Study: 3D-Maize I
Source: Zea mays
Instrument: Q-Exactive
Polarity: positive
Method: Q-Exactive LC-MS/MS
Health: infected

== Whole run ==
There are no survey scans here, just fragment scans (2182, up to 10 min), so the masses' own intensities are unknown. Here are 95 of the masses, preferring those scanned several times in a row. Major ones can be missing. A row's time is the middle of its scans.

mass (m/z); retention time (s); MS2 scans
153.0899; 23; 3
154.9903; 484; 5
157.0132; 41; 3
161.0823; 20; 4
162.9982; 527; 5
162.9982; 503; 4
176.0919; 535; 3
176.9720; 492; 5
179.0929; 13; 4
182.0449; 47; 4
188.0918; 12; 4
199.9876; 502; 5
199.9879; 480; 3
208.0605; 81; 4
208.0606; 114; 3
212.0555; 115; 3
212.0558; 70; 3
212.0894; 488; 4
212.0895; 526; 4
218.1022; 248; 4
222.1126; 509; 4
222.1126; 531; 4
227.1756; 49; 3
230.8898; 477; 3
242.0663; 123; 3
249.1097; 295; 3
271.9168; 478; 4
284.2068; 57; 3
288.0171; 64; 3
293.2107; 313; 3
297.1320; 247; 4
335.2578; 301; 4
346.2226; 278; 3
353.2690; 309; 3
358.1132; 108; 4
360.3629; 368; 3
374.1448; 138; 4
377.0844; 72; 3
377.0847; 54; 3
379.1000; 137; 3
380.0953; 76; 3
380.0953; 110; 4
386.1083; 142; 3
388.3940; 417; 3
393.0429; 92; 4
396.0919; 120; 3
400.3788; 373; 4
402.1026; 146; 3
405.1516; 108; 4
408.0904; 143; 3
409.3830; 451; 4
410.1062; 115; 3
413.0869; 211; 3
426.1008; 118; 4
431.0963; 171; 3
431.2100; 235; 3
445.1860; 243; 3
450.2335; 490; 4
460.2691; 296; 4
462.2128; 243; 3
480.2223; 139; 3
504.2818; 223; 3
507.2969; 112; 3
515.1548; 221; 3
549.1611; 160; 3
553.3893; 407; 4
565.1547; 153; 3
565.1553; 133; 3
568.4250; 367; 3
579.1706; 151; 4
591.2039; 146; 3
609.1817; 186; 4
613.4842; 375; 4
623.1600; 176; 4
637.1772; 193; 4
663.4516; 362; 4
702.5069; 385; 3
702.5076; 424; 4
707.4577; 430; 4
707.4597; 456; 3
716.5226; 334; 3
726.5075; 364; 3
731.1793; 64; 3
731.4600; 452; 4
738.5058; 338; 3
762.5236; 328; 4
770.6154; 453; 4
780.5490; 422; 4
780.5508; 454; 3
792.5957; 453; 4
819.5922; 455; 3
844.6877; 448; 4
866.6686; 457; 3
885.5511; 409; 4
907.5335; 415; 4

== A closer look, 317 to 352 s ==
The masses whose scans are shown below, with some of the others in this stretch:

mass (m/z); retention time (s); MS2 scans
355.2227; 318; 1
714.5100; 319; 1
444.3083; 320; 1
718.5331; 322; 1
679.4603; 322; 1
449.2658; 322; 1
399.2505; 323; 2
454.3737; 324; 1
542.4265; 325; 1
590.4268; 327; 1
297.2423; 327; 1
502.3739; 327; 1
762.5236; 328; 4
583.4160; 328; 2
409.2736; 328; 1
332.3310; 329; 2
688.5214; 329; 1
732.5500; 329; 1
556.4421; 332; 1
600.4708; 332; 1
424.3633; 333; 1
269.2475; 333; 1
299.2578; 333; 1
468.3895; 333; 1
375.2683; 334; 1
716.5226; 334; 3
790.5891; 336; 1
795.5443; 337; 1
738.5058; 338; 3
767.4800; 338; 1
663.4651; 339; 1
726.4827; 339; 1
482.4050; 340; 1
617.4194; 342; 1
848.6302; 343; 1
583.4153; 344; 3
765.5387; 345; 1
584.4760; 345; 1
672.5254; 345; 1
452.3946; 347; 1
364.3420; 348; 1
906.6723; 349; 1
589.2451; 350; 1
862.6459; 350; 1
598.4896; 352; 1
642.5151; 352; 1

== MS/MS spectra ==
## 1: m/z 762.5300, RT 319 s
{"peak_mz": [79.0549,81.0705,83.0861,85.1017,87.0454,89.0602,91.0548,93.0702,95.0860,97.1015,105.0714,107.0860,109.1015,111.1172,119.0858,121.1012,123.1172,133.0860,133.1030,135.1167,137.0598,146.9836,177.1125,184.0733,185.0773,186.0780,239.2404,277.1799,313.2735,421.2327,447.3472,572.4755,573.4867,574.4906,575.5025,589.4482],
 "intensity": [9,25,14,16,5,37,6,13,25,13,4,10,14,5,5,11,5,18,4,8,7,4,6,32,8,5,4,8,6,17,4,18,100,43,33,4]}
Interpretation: Ion formula probably C40H77NO10P+. Estimated probability 0.76. Likely class: Glycerophospholipids. A better scan would help confirm this.

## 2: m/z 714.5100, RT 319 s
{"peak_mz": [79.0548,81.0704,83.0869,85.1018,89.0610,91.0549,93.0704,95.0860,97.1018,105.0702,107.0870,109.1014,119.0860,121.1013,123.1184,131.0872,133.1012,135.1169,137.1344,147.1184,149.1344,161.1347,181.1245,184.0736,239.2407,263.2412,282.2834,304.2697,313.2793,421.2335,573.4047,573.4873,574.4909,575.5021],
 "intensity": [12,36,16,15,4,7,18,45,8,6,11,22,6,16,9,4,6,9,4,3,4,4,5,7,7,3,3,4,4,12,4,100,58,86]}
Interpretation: The ion is C39H73NO8P+. Estimated probability 0.99. Likely class: Glycerophospholipids.

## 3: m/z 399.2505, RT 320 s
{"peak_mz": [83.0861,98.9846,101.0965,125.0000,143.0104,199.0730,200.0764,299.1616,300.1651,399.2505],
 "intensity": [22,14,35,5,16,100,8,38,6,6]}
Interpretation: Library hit: Tri(butoxyethyl)phosphate; C18H39O7P; [M+H]+; CCCCOCCOP(=O)(OCCOCCCC)OCCOCCCC. A positional isomer or stereoisomer could give the same spectrum. Belongs to Organic acids and derivatives > Organic phosphoric acids and derivatives.

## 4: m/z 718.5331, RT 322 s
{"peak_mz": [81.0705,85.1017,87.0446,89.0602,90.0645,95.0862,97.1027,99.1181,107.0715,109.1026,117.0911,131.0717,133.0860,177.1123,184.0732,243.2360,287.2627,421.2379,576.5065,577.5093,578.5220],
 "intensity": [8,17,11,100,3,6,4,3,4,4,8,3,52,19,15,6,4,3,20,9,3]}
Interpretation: The ion is C35H76NO13+. Estimated probability 0.92. Likely class: Organooxygen compounds.

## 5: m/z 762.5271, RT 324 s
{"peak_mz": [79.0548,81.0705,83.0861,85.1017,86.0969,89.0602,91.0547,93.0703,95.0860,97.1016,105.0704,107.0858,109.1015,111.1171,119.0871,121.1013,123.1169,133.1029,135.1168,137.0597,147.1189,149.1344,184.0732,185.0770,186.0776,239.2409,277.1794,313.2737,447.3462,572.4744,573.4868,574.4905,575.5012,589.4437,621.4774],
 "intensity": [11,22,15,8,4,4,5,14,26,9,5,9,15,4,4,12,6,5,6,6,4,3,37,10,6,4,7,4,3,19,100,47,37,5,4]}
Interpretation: Ion formula probably C40H77NO10P+. Estimated probability 0.85. Likely class: Glycerophospholipids.

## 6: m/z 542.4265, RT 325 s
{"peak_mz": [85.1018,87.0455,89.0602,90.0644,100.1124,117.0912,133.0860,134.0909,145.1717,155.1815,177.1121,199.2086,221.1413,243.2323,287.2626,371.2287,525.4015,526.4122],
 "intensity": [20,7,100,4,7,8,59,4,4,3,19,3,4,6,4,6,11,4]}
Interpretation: The ion is C27H60NO9+. Estimated probability 1.00. Likely class: Organooxygen compounds.

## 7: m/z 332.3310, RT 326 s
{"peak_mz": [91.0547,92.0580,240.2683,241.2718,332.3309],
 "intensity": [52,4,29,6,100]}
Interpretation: [M]+ of C23H42N: Benzyl-dimethyl-tetradecylammonium, CCCCCCCCCCCCCC[N+](C)(C)Cc1ccccc1, or an isomer much like it. Estimated probability 0.96. Likely class: Benzene and substituted derivatives.

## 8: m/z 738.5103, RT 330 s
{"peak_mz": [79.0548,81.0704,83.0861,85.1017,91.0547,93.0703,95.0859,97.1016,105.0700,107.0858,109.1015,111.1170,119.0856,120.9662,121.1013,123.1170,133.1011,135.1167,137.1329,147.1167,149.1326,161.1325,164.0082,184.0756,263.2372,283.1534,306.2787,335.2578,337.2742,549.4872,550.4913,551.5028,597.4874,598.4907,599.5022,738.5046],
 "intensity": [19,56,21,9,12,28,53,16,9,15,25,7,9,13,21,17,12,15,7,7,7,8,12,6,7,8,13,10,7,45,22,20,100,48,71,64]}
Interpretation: Ion formula probably C41H73NO8P+. A better scan would help confirm this. Estimated probability 0.80.

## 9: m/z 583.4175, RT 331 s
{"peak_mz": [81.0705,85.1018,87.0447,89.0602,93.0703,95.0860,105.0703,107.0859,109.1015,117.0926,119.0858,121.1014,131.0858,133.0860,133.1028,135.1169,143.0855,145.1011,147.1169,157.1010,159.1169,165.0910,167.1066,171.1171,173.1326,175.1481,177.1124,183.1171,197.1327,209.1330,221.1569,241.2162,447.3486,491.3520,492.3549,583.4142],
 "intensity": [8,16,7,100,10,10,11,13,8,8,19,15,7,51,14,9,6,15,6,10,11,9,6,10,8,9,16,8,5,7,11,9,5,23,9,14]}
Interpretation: By mass alone: 145.1011 C11H13+, 133.0860 C6H13O3+, 119.0858 C9H11+, 89.0602 C4H9O2+, 85.1018 C6H13+. Commonly read as 133.0860 (polyethylene glycol unit), 89.0602 (polyethylene glycol unit), though other structures fit.

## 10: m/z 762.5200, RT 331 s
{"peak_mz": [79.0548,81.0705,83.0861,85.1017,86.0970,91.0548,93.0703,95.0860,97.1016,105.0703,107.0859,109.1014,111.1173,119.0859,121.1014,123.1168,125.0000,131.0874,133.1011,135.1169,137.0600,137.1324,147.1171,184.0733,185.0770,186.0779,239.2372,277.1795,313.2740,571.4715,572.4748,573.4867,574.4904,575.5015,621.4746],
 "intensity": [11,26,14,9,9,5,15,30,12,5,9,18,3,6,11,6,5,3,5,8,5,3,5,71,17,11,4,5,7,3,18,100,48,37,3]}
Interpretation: By mass alone: 109.1014 C8H13+, 95.0860 C7H11+, 93.0703 C7H9+, 83.0861 C6H11+, 81.0705 C6H9+.

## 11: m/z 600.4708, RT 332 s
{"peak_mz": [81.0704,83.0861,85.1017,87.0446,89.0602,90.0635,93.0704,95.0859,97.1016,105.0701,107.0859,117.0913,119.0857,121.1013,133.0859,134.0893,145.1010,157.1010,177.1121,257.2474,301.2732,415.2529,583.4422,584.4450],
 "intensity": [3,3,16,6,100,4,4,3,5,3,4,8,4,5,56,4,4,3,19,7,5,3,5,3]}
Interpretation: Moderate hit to Polidocanol, CCCCCCCCCCCCOCCOCCOCCOCCOCCOCCOCCOCCOCCO; C30H62O10 as [M+NH4]+. The formula is firmer than the structure. The spectrum does not place double bonds or branches. Class: Organooxygen compounds.

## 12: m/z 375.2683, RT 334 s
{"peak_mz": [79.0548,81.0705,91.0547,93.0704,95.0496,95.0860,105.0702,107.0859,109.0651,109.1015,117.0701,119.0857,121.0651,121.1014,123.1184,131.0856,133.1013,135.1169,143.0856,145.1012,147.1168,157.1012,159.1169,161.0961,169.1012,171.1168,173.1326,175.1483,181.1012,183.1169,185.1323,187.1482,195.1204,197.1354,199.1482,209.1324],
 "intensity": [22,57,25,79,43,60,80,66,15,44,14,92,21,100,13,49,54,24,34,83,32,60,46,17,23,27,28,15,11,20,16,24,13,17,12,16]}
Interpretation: Ion formula probably C27H35O+. Estimated probability 0.74.

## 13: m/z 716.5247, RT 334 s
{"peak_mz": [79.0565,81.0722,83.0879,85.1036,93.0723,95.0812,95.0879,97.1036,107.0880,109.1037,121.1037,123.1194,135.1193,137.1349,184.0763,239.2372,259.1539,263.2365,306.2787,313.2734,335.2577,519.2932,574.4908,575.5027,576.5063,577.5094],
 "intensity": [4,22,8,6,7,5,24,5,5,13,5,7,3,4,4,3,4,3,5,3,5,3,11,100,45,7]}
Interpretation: Fragments are those of a phosphatidylethanolamine. Mass fits PE 34:2, C39H74NO8P, as [M+H]+.

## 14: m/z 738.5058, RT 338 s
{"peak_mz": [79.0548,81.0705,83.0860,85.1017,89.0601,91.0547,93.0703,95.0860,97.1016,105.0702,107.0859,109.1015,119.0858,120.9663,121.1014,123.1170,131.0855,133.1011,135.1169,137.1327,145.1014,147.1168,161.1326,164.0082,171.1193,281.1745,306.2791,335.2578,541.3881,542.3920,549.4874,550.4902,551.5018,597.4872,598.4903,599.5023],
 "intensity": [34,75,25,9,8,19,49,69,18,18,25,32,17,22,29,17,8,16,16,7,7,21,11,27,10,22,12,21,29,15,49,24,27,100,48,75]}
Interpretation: Comes out with scan 13, and the two masses fit one molecule, C39H74NO8P, as [M+H]+ there and [M+Na]+ here. So this ion is probably C39H74NNaO8P+.

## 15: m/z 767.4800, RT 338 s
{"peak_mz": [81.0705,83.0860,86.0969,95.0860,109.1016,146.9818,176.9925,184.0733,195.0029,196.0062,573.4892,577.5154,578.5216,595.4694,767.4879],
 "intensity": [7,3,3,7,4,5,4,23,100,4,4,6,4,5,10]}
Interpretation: Ion formula probably C40H73NaO10P+.

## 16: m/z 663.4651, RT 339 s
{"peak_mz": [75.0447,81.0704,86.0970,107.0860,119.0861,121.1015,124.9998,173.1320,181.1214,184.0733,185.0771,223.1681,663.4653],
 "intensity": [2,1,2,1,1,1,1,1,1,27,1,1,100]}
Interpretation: By mass alone: 86.0970 C5H12N+, 75.0447 C3H7O2+.

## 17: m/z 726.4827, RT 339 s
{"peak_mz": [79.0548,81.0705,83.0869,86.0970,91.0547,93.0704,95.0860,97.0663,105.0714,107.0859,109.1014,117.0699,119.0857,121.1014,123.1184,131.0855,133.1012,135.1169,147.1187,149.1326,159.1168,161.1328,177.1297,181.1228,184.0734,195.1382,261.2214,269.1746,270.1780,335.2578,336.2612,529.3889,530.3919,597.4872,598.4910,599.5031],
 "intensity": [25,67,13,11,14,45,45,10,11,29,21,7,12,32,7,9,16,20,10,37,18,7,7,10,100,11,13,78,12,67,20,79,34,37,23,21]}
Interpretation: By mass alone: 149.1326 C11H17+, 121.1014 C9H13+, 95.0860 C7H11+, 93.0704 C7H9+, 81.0705 C6H9+.

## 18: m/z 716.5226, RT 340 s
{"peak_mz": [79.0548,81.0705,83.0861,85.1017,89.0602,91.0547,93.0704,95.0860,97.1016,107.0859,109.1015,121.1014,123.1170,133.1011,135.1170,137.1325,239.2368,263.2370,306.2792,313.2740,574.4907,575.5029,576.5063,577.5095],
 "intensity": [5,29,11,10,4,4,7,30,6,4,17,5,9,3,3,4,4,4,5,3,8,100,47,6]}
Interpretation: [M+H]+ of PE 34:2, C39H74NO8P (rule-based lipid annotation). Sum composition; the individual chains are not resolved.

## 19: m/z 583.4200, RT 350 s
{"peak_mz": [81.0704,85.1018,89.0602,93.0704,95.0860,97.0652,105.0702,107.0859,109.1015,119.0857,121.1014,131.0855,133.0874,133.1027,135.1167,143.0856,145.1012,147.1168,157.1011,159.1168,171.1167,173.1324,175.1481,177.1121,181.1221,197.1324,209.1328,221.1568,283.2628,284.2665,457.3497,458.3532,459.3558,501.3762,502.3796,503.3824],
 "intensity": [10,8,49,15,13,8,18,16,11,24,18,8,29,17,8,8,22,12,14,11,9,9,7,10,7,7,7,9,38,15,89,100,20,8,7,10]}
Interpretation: By mass alone: 145.1012 C11H13+, 121.1014 C9H13+, 119.0857 C9H11+, 105.0702 C8H9+, 89.0602 C4H9O2+. Commonly read as 89.0602 (polyethylene glycol unit), though other structures fit.

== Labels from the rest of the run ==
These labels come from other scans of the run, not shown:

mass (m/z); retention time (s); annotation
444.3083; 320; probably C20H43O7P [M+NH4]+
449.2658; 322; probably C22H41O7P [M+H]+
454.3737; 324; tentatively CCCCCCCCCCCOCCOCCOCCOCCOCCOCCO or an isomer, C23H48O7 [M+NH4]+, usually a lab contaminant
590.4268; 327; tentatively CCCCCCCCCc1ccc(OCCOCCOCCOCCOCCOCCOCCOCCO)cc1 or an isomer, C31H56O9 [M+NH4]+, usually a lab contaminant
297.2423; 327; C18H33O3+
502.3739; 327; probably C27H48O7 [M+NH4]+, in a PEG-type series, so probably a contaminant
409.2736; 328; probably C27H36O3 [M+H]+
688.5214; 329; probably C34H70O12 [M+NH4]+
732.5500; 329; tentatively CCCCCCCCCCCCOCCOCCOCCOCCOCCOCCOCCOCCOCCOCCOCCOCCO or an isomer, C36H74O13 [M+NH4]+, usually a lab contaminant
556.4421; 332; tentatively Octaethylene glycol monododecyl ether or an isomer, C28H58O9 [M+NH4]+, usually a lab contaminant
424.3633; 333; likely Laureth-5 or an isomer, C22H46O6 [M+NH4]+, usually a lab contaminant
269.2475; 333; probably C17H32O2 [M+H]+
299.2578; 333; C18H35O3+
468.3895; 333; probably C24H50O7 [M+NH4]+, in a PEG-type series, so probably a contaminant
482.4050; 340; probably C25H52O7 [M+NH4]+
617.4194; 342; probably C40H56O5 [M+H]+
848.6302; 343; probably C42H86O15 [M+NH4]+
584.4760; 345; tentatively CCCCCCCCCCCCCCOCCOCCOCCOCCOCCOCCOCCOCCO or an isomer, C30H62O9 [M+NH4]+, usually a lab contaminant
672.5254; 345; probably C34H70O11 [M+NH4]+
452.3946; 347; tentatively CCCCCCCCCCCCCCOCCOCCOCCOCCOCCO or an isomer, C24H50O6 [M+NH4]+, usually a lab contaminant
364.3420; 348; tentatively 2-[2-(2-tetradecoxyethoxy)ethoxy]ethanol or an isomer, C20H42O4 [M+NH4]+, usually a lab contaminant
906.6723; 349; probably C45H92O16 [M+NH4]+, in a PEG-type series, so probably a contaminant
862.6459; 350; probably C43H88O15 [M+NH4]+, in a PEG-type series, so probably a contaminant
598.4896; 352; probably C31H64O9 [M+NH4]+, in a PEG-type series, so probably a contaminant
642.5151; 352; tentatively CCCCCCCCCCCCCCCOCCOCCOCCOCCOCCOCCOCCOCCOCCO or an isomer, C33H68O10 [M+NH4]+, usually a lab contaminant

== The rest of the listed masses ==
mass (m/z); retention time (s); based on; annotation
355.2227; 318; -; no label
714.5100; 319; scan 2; C39H73NO8P+
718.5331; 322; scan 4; C35H76NO13+
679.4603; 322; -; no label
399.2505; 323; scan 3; putatively Tri(butoxyethyl)phosphate, C18H39O7P [M+H]+, usually a lab contaminant
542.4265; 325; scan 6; C27H60NO9+, in a PEG-type series, so probably a contaminant
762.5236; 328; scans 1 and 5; tentatively C40H77NO10P+
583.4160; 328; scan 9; no label
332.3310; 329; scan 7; Benzyl-dimethyl-tetradecylammonium or an isomer, C23H42N [M]+, usually a lab contaminant
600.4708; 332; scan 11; tentatively Polidocanol or an isomer, C30H62O10 [M+NH4]+, usually a lab contaminant
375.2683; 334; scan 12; tentatively C27H35O+
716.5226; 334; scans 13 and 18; PE 34:2, C39H74NO8P [M+H]+
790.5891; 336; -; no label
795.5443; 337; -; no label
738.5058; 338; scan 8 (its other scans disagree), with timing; tentatively C41H73NO8P+, though it may just be [M+Na]+ of the molecule that gives 716.5226 (PE 34:2)
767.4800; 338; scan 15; tentatively C40H73NaO10P+
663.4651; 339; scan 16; no label
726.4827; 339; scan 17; no label
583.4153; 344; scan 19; no label
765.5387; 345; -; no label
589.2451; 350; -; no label